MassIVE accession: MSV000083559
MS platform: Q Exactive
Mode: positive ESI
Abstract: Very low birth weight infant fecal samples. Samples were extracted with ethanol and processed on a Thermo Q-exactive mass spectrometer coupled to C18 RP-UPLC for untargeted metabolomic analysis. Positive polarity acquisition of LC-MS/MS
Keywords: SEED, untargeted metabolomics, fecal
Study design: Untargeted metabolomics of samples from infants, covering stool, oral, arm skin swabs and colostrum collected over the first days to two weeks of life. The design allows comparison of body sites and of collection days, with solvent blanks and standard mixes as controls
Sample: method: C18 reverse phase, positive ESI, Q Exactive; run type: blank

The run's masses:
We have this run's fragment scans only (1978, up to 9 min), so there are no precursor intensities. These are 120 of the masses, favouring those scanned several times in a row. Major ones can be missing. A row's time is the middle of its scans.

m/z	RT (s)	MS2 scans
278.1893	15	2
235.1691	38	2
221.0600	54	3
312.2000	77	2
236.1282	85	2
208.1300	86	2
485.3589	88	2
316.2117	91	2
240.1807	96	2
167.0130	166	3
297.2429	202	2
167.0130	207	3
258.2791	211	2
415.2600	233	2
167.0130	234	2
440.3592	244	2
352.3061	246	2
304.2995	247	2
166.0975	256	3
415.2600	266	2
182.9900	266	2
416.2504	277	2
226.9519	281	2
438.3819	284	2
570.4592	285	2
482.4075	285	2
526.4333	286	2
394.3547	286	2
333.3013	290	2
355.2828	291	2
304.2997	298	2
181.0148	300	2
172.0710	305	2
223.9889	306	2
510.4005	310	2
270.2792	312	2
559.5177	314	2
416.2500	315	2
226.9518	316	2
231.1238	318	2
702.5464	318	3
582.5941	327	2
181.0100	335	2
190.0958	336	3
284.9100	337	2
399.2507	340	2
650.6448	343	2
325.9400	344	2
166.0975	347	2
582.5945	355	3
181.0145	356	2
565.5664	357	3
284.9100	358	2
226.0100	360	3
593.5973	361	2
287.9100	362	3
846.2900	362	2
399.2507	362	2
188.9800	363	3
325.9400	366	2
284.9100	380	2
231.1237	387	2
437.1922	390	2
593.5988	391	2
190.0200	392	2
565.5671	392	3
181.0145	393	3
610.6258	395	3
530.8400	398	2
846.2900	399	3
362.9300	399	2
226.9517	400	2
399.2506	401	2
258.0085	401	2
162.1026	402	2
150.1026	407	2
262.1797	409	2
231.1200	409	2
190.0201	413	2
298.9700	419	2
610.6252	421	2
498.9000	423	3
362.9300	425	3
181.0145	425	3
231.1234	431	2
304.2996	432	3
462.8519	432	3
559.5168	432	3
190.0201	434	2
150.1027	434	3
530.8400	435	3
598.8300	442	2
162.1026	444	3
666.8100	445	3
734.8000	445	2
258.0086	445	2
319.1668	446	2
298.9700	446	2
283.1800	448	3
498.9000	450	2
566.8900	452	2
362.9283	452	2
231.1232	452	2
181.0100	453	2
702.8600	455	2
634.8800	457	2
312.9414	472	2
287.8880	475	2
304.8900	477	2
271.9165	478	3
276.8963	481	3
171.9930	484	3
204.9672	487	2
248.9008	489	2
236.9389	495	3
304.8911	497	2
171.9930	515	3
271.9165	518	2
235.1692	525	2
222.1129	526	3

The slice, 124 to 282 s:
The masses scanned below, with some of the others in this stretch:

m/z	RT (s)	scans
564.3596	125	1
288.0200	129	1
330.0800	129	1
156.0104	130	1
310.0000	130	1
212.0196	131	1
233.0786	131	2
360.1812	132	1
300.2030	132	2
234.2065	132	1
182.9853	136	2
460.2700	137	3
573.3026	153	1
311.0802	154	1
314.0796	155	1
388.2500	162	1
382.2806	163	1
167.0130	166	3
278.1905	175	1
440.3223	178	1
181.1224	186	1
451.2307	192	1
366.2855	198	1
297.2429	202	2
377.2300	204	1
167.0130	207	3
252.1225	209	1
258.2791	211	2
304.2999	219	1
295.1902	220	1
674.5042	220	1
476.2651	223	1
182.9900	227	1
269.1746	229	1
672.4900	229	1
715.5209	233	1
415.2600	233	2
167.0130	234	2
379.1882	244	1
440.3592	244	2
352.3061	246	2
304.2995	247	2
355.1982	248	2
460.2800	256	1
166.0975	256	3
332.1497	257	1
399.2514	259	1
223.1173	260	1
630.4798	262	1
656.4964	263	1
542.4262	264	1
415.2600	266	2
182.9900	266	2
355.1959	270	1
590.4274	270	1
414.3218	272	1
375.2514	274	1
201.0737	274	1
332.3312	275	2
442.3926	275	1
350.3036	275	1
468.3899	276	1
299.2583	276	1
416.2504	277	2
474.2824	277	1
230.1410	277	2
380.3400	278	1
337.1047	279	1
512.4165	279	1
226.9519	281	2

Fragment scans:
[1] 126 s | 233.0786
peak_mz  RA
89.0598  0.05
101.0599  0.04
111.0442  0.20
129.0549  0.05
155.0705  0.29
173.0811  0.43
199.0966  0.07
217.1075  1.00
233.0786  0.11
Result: Ion formula C11H14NaO4+; adduct and structure open. This ion alone may not settle the call.

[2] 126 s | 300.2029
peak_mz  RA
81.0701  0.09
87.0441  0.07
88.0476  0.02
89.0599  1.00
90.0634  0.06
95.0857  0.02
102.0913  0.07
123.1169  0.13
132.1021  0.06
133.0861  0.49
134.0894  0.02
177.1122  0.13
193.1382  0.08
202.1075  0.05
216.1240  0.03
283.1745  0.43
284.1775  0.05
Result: Likely Hexaethylene glycol, OCCOCCOCCOCCOCCOCCO (C12H26O7, [M+NH4]+). Likely class: Organooxygen compounds.
Ranked candidates for C12H26O7 [M+NH4]+:
- 0.80 Hexaethylene glycol, OCCOCCOCCOCCOCCOCCO
- 0.20 other
Annotated peaks:
- 81.0701: C6H9+
- 87.0441: C4H7O2+
- 89.0599: C4H9O2+ (*CCOCCO)
- 123.1169: C9H15+
- 202.1075: C9H16NO4+
- 283.1745: C12H27O7+ (loss of NH3)

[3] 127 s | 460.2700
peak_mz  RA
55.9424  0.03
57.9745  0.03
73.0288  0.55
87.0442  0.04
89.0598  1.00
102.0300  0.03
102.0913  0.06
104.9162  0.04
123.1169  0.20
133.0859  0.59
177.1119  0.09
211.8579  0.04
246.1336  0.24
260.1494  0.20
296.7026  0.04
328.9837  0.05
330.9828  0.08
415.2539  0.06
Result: Ranked ion formulas (unconfirmed): C26H38NO6+, score 0.46. Low-mass fragments fit 123.1169 C9H15+, 89.0598 C4H9O2+, 73.0288 C3H5O2+.

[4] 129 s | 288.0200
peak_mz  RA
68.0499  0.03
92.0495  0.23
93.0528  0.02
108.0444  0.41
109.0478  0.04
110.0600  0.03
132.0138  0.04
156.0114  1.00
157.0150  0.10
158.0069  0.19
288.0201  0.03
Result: [M+H]+ of C10H10ClN3O3S; best candidate, uncertain: Cc1onc(NS(=O)(=O)c2ccc(N)cc2)c1Cl.
Ranked candidates for C10H10ClN3O3S [M+H]+:
- 0.67 Cc1onc(NS(=O)(=O)c2ccc(N)cc2)c1Cl
- 0.33 other
Annotated peaks:
- 92.0495: C6H6N+
- 108.0444: C6H6NO+
- 156.0114: C6H6NO2S+
- 288.0201: C10H11ClN3O3S+ (precursor)

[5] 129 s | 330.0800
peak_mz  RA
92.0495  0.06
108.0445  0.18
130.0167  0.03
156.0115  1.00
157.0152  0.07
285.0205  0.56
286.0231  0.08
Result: Ranked ion formulas (unconfirmed): C17H16NO4S+, score 0.66. If right, neutral C17H15NO4S, [M+H]+. Under C17H16NO4S+: assigned product ions: 285.0205 C15H9O4S+, 156.0115 C6H6NO2S+, 108.0445 C6H6NO+, 92.0495 C6H6N+. Neutral losses: C2H7N to 285.0205.

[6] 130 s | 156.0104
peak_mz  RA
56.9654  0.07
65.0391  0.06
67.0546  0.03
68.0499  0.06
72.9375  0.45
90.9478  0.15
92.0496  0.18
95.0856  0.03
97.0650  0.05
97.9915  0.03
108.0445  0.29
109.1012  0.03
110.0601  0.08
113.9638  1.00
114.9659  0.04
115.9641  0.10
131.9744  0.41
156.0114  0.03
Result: Reads as inorganic or metal-containing ion.

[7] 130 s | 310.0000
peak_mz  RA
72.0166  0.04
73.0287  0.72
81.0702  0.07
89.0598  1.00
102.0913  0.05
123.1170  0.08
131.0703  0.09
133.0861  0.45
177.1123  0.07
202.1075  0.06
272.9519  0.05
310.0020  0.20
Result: Elutes with scan 4, and together they fit one molecule, C10H10ClN3O3S, as [M+H]+ there and [M+Na]+ here. [M+Na]+ of C10H10ClN3O3S; best candidate, uncertain: Cc1onc(NS(=O)(=O)c2ccc(N)cc2)c1Cl. This ion alone may not settle the call.
Annotated peaks:
- 73.0287: C3H5O2+
- 81.0702: C6H9+
- 89.0598: C4H9O2+
- 310.0020: C10H10ClN3NaO3S+ (precursor)

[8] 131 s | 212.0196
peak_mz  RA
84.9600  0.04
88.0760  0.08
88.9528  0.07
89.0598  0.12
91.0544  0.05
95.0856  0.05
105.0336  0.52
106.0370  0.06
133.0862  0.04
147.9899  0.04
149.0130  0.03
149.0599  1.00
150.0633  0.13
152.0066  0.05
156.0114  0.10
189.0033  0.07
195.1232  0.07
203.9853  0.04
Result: No confident match or formula.

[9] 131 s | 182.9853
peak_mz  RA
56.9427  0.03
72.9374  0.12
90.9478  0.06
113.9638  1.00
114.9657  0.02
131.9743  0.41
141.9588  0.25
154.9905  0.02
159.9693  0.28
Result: Reads as inorganic or metal-containing ion.

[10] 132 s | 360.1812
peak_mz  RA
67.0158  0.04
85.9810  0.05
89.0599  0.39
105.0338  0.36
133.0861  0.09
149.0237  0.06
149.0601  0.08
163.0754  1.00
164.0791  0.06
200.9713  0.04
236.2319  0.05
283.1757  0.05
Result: [M+NH4]+ of C20H22O5; best candidate, uncertain: Di(propylene glycol) dibenzoate, CC(COCC(C)OC(=O)c1ccccc1)OC(=O)c1ccccc1. Likely class: Benzene and substituted derivatives.
Ranked candidates for C20H22O5 [M+NH4]+:
- 0.60 Di(propylene glycol) dibenzoate, CC(COCC(C)OC(=O)c1ccccc1)OC(=O)c1ccccc1
- 0.14 2-(2-benzoyloxypropoxy)propyl benzoate, CC(COC(=O)c1ccccc1)OCC(C)OC(=O)c1ccccc1
- 0.06 2-(1-benzoyloxypropan-2-yloxy)propyl benzoate, CC(COC(=O)c1ccccc1)OC(C)COC(=O)c1ccccc1
- 0.04 3-(3-benzoyloxypropoxy)propyl benzoate, O=C(OCCCOCCCOC(=O)c1ccccc1)c1ccccc1
- 0.16 other
Annotated peaks:
- 105.0338: C7H5O+
- 149.0237: C8H5O3+
- 149.0601: C9H9O2+
- 163.0754: C10H11O2+

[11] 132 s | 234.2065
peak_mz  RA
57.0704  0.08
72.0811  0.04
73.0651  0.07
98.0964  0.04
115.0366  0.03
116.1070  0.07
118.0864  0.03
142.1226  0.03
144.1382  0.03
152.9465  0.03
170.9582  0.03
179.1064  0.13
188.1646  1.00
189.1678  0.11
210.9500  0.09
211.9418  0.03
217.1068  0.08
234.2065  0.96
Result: Likely 2-ethoxy-N,N-bis(2-ethoxyethyl)ethanamine, CCOCCN(CCOCC)CCOCC (C12H27NO3, [M+H]+). Likely class: Organonitrogen compounds.
Ranked candidates for C12H27NO3 [M+H]+:
- 0.74 2-ethoxy-N,N-bis(2-ethoxyethyl)ethanamine, CCOCCN(CCOCC)CCOCC
- 0.26 other
Annotated peaks:
- 57.0704: C4H9+
- 73.0651: C4H9O+ (*CCOCC)
- 98.0964: C6H12N+
- 116.1070: C6H14NO+
- 188.1646: C10H22NO2+ (loss of C2H6O)
- 234.2065: C12H28NO3+ (precursor)

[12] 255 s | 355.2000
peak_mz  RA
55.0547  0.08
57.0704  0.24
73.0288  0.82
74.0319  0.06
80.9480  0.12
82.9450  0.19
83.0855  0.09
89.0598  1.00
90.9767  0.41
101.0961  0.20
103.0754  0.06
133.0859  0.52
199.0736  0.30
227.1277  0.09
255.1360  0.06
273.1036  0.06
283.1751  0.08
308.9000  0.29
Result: Low-mass fragments fit 89.0598 C4H9O2+, 83.0855 C6H11+, 73.0288 C3H5O2+, 57.0704 C4H9+, 55.0547 C4H7+.

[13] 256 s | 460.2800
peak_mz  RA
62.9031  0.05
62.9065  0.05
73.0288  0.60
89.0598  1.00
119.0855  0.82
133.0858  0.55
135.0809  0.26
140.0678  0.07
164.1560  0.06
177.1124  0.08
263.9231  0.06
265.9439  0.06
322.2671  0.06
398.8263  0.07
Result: A weak lead: LPE O-16:1, C21H44NO6P, [M+Na]+. This scan alone may not settle the call.
Annotated peaks:
- 73.0288: C3H5O2+
- 119.0855: C9H11+
- 135.0809: C9H11O+
- 140.0678: C5H11NNaO2+

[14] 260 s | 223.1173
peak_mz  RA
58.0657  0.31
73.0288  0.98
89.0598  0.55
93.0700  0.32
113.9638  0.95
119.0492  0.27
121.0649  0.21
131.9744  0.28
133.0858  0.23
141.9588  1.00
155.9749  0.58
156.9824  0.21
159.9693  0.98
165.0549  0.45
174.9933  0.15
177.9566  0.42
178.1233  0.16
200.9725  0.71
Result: Ion formula C9H19O6+; adduct and structure open. Much of the strong signal is not assigned to this ion.

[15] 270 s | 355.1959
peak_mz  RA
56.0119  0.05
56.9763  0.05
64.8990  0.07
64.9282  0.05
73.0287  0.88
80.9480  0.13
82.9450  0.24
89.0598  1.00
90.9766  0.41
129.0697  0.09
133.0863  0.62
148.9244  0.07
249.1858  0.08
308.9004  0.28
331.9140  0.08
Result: Likely formula C15H30O9 ([M+H]+, ion C15H31O9+). This scan alone may not settle the call.
Ranked candidates for C15H30O9 [M+H]+:
- 0.15 O=C(O)CCOCCOCCOCCOCCOCCOCCO
- 0.85 other
Annotated peaks:
- 73.0287: C3H5O2+
- 89.0598: C4H9O2+
- 129.0697: C10H9+

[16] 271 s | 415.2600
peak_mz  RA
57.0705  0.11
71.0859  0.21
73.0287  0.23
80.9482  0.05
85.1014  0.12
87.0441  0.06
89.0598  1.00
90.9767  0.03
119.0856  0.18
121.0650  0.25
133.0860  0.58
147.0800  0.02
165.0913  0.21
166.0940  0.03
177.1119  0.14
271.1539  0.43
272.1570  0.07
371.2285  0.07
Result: Ranked ion formulas (unconfirmed): C22H40O5P+, score 0.47. Low-mass fragments fit 119.0856 C9H11+, 89.0598 C4H9O2+, 87.0441 C4H7O2+, 85.1014 C6H13+, 73.0287 C3H5O2+, 71.0859 C5H11+, 57.0705 C4H9+.

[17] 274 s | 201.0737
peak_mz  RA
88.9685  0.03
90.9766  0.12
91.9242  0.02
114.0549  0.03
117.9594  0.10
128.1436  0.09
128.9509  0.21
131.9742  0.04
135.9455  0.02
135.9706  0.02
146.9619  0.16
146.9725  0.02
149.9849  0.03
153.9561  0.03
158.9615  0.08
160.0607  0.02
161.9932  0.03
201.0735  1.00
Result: Reads as inorganic or metal-containing ion. This scan alone may not settle the call.

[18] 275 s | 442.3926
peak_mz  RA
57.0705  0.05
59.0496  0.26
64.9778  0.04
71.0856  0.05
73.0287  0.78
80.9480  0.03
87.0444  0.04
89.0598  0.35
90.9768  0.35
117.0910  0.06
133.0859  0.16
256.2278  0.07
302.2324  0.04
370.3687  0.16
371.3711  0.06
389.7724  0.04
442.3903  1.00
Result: Tentative composition C26H52NO4+. This scan alone may not settle the call.
Annotated peaks:
- 57.0705: C4H9+
- 59.0496: C3H7O+
- 71.0856: C5H11+
- 73.0287: C3H5O2+
- 87.0444: C4H7O2+
- 117.0910: C6H13O2+
- 256.2278: C15H30NO2+
- 302.2324: C16H32NO4+
- 370.3687: C23H48NO2+ (loss of C3H4O2)
- 442.3903: C26H52NO4+ (precursor)

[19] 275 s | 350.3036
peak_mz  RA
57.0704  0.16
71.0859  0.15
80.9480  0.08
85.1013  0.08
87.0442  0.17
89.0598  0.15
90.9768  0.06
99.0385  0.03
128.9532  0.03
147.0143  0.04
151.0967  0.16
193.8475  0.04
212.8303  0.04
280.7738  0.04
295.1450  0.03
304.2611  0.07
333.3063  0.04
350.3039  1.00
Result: Tentative composition C20H41NNaO2+.
Ranked candidates for C20H41NO2 [M+Na]+:
- 0.18 NAE 18:0, CCCCCCCCCCCCCCCCCC(=O)NCCO
- 0.82 other
Annotated peaks:
- 57.0704: C4H9+
- 71.0859: C5H11+
- 85.1013: C6H13+
- 87.0442: C4H7O2+
- 304.2611: C18H35NNaO+ (loss of C2H6O)
- 350.3039: C20H41NNaO2+ (precursor)

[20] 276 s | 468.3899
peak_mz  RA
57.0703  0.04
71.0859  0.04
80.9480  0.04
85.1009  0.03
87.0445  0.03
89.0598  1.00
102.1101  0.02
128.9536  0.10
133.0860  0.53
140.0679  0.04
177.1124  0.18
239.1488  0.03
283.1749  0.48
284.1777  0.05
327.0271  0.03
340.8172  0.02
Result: Likely formula C24H50O7 ([M+NH4]+, ion C24H54NO7+). Likely class: Organooxygen compounds.
Ranked candidates for C24H50O7 [M+NH4]+:
- 0.15 Hexaethylene glycol monododecyl ether, CCCCCCCCCCCCOCCOCCOCCOCCOCCOCCO
- 0.05 CCCCCCCCCCC(C)OCCOCCOCCOCCOCCOCCO (in silico)
- 0.04 CCCCCCCC(CCCC)OCCOCCOCCOCCOCCOCCO
- 0.76 other
Annotated peaks:
- 283.1749: C12H27O7+

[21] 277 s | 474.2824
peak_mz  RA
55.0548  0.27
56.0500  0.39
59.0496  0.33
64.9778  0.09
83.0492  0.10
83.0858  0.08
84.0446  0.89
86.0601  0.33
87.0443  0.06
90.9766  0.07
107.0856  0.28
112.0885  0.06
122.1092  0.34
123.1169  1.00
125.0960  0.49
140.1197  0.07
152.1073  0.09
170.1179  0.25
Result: Likely formula C22H36N2O8 ([M+NH4]+, ion C22H40N3O8+). This ion alone may not settle the call.
Annotated peaks:
- 55.0548: C4H7+
- 56.0500: C3H6N+
- 59.0496: C3H7O+
- 83.0492: C5H7O+
- 83.0858: C6H11+
- 84.0446: C4H6NO+
- 86.0601: C4H8NO+
- 87.0443: C4H7O2+
- 107.0856: C8H11+
- 123.1169: C9H15+
- 125.0960: C8H13O+
- 152.1073: C9H14NO+
- 170.1179: C9H16NO2+

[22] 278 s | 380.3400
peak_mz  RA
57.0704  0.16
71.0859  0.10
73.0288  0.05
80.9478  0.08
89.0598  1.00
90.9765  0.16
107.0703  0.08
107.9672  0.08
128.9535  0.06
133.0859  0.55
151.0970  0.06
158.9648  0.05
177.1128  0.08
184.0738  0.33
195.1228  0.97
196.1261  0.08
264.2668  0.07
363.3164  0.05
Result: Low-mass fragments fit 107.0703 C4H11O3+, 89.0598 C4H9O2+, 73.0288 C3H5O2+, 71.0859 C5H11+, 57.0704 C4H9+.

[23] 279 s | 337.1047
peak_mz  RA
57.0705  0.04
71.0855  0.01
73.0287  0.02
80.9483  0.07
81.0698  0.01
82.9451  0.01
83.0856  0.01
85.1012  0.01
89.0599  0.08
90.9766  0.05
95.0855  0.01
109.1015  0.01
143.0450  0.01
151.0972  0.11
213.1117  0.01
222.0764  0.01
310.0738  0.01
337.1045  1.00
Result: Tentative composition C18H18NaO5+. This scan alone may not settle the call.

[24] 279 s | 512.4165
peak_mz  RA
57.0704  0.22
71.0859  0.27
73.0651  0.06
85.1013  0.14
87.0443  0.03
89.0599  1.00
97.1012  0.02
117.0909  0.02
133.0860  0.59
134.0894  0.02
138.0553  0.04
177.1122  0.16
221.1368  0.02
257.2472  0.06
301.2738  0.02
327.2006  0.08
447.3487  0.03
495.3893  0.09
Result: Tentatively Dodecylheptaglycol, CCCCCCCCCCCCOCCOCCOCCOCCOCCOCCOCCO or a related isomer (C26H54O8, [M+NH4]+). Likely class: Organooxygen compounds.
Annotated peaks:
- 57.0704: C4H9+
- 71.0859: C5H11+
- 73.0651: C4H9O+
- 85.1013: C6H13+
- 89.0599: C4H9O2+
- 177.1122: C8H17O4+
- 257.2472: C16H33O2+
- 327.2006: C14H31O8+
- 495.3893: C26H55O8+ (loss of NH3)

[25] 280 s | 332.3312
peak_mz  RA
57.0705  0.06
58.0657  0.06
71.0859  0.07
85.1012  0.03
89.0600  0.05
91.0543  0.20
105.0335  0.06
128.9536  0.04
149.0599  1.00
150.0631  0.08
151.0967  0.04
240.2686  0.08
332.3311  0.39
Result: Ion formula C23H42N+; adduct and structure open. Much of the strong signal is not assigned to this ion.

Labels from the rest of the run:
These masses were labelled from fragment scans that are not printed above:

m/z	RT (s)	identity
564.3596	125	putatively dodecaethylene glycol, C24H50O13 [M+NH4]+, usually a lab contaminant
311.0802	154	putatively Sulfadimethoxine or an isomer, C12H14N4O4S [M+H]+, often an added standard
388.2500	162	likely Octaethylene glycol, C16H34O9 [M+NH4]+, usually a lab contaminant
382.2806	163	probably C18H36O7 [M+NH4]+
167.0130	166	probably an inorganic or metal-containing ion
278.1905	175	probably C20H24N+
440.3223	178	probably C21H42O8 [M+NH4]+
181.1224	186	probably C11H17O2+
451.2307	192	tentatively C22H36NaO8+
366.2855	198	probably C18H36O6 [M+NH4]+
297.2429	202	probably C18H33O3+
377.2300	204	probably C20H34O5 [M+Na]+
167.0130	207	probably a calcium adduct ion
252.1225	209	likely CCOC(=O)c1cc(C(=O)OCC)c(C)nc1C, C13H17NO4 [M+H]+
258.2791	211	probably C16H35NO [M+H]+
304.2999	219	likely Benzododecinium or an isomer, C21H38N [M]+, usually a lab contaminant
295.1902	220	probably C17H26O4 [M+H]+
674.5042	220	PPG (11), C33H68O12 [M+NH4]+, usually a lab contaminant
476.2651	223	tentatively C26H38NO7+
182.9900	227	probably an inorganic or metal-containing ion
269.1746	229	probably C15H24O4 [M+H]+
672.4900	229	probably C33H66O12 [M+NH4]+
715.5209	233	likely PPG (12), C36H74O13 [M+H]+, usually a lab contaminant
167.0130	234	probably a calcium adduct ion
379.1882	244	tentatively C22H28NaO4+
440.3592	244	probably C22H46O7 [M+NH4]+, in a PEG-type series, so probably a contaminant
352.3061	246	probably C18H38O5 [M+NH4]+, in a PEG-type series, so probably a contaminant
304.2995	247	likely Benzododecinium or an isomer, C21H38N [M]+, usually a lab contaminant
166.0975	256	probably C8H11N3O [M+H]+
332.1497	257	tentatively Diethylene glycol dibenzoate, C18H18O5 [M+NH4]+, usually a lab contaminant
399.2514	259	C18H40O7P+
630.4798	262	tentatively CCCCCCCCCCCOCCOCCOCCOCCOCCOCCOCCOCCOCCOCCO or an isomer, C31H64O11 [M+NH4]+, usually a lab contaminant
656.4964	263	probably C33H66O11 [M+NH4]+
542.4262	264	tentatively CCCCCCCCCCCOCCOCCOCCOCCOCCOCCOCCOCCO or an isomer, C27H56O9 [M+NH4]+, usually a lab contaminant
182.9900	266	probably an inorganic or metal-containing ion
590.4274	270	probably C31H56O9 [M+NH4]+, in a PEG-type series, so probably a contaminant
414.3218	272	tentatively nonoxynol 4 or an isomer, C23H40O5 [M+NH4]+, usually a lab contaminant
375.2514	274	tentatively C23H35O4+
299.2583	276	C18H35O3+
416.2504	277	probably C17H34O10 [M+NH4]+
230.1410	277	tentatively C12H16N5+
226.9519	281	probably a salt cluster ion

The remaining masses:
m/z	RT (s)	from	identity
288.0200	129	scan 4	tentatively Cc1onc(NS(=O)(=O)c2ccc(N)cc2)c1Cl, C10H10ClN3O3S [M+H]+, often an added standard
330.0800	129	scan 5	unlabelled
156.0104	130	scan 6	probably an inorganic or metal-containing ion
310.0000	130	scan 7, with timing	probably [M+Na]+ of the molecule that gives 288.0200 (tentatively Cc1onc(NS(=O)(=O)c2ccc(N)cc2)c1Cl), often an added standard
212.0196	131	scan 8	unlabelled
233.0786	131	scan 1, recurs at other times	probably C11H14NaO4+ (perhaps background, or a peak's tail)
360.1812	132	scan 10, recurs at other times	tentatively Di(propylene glycol) dibenzoate, C20H22O5 [M+NH4]+, usually a lab contaminant (perhaps background, or a peak's tail)
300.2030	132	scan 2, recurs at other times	likely Hexaethylene glycol, C12H26O7 [M+NH4]+, usually a lab contaminant (perhaps background, or a peak's tail)
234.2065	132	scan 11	likely 2-ethoxy-N,N-bis(2-ethoxyethyl)ethanamine, C12H27NO3 [M+H]+, usually a lab contaminant
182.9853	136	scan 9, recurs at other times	probably an inorganic or metal-containing ion (perhaps background, or a peak's tail)
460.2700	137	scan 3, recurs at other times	unlabelled (perhaps background, or a peak's tail)
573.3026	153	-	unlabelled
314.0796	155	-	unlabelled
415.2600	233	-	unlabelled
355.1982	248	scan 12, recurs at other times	unlabelled (perhaps background, or a peak's tail)
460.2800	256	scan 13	tentatively LPE O-16:1, C21H44NO6P [M+Na]+
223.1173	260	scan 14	probably C9H19O6+ (the spectrum may be mixed)
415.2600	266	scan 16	unlabelled
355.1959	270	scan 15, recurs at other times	probably C15H30O9 [M+H]+ (perhaps background, or a peak's tail)
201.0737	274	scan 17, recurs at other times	probably an inorganic or metal-containing ion (perhaps background, or a peak's tail)
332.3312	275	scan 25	probably C23H42N+ (the spectrum may be mixed)
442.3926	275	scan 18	tentatively C26H52NO4+
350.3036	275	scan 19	tentatively C20H41NNaO2+
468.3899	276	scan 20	probably C24H50O7 [M+NH4]+, in a PEG-type series, so probably a contaminant
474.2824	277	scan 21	probably C22H36N2O8 [M+NH4]+
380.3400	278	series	probably an ethoxylated polymer, one of a series with steps of C2H4O
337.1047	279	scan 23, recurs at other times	tentatively C18H18NaO5+ (perhaps background, or a peak's tail)
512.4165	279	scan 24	tentatively Dodecylheptaglycol or an isomer, C26H54O8 [M+NH4]+, usually a lab contaminant

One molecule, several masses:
- At 129 s, 2 masses probably come from one molecule, tentatively Cc1onc(NS(=O)(=O)c2ccc(N)cc2)c1Cl (C10H10ClN3O3S), often an added standard: 288.0200 [M+H]+ and 310.0000 [M+Na]+.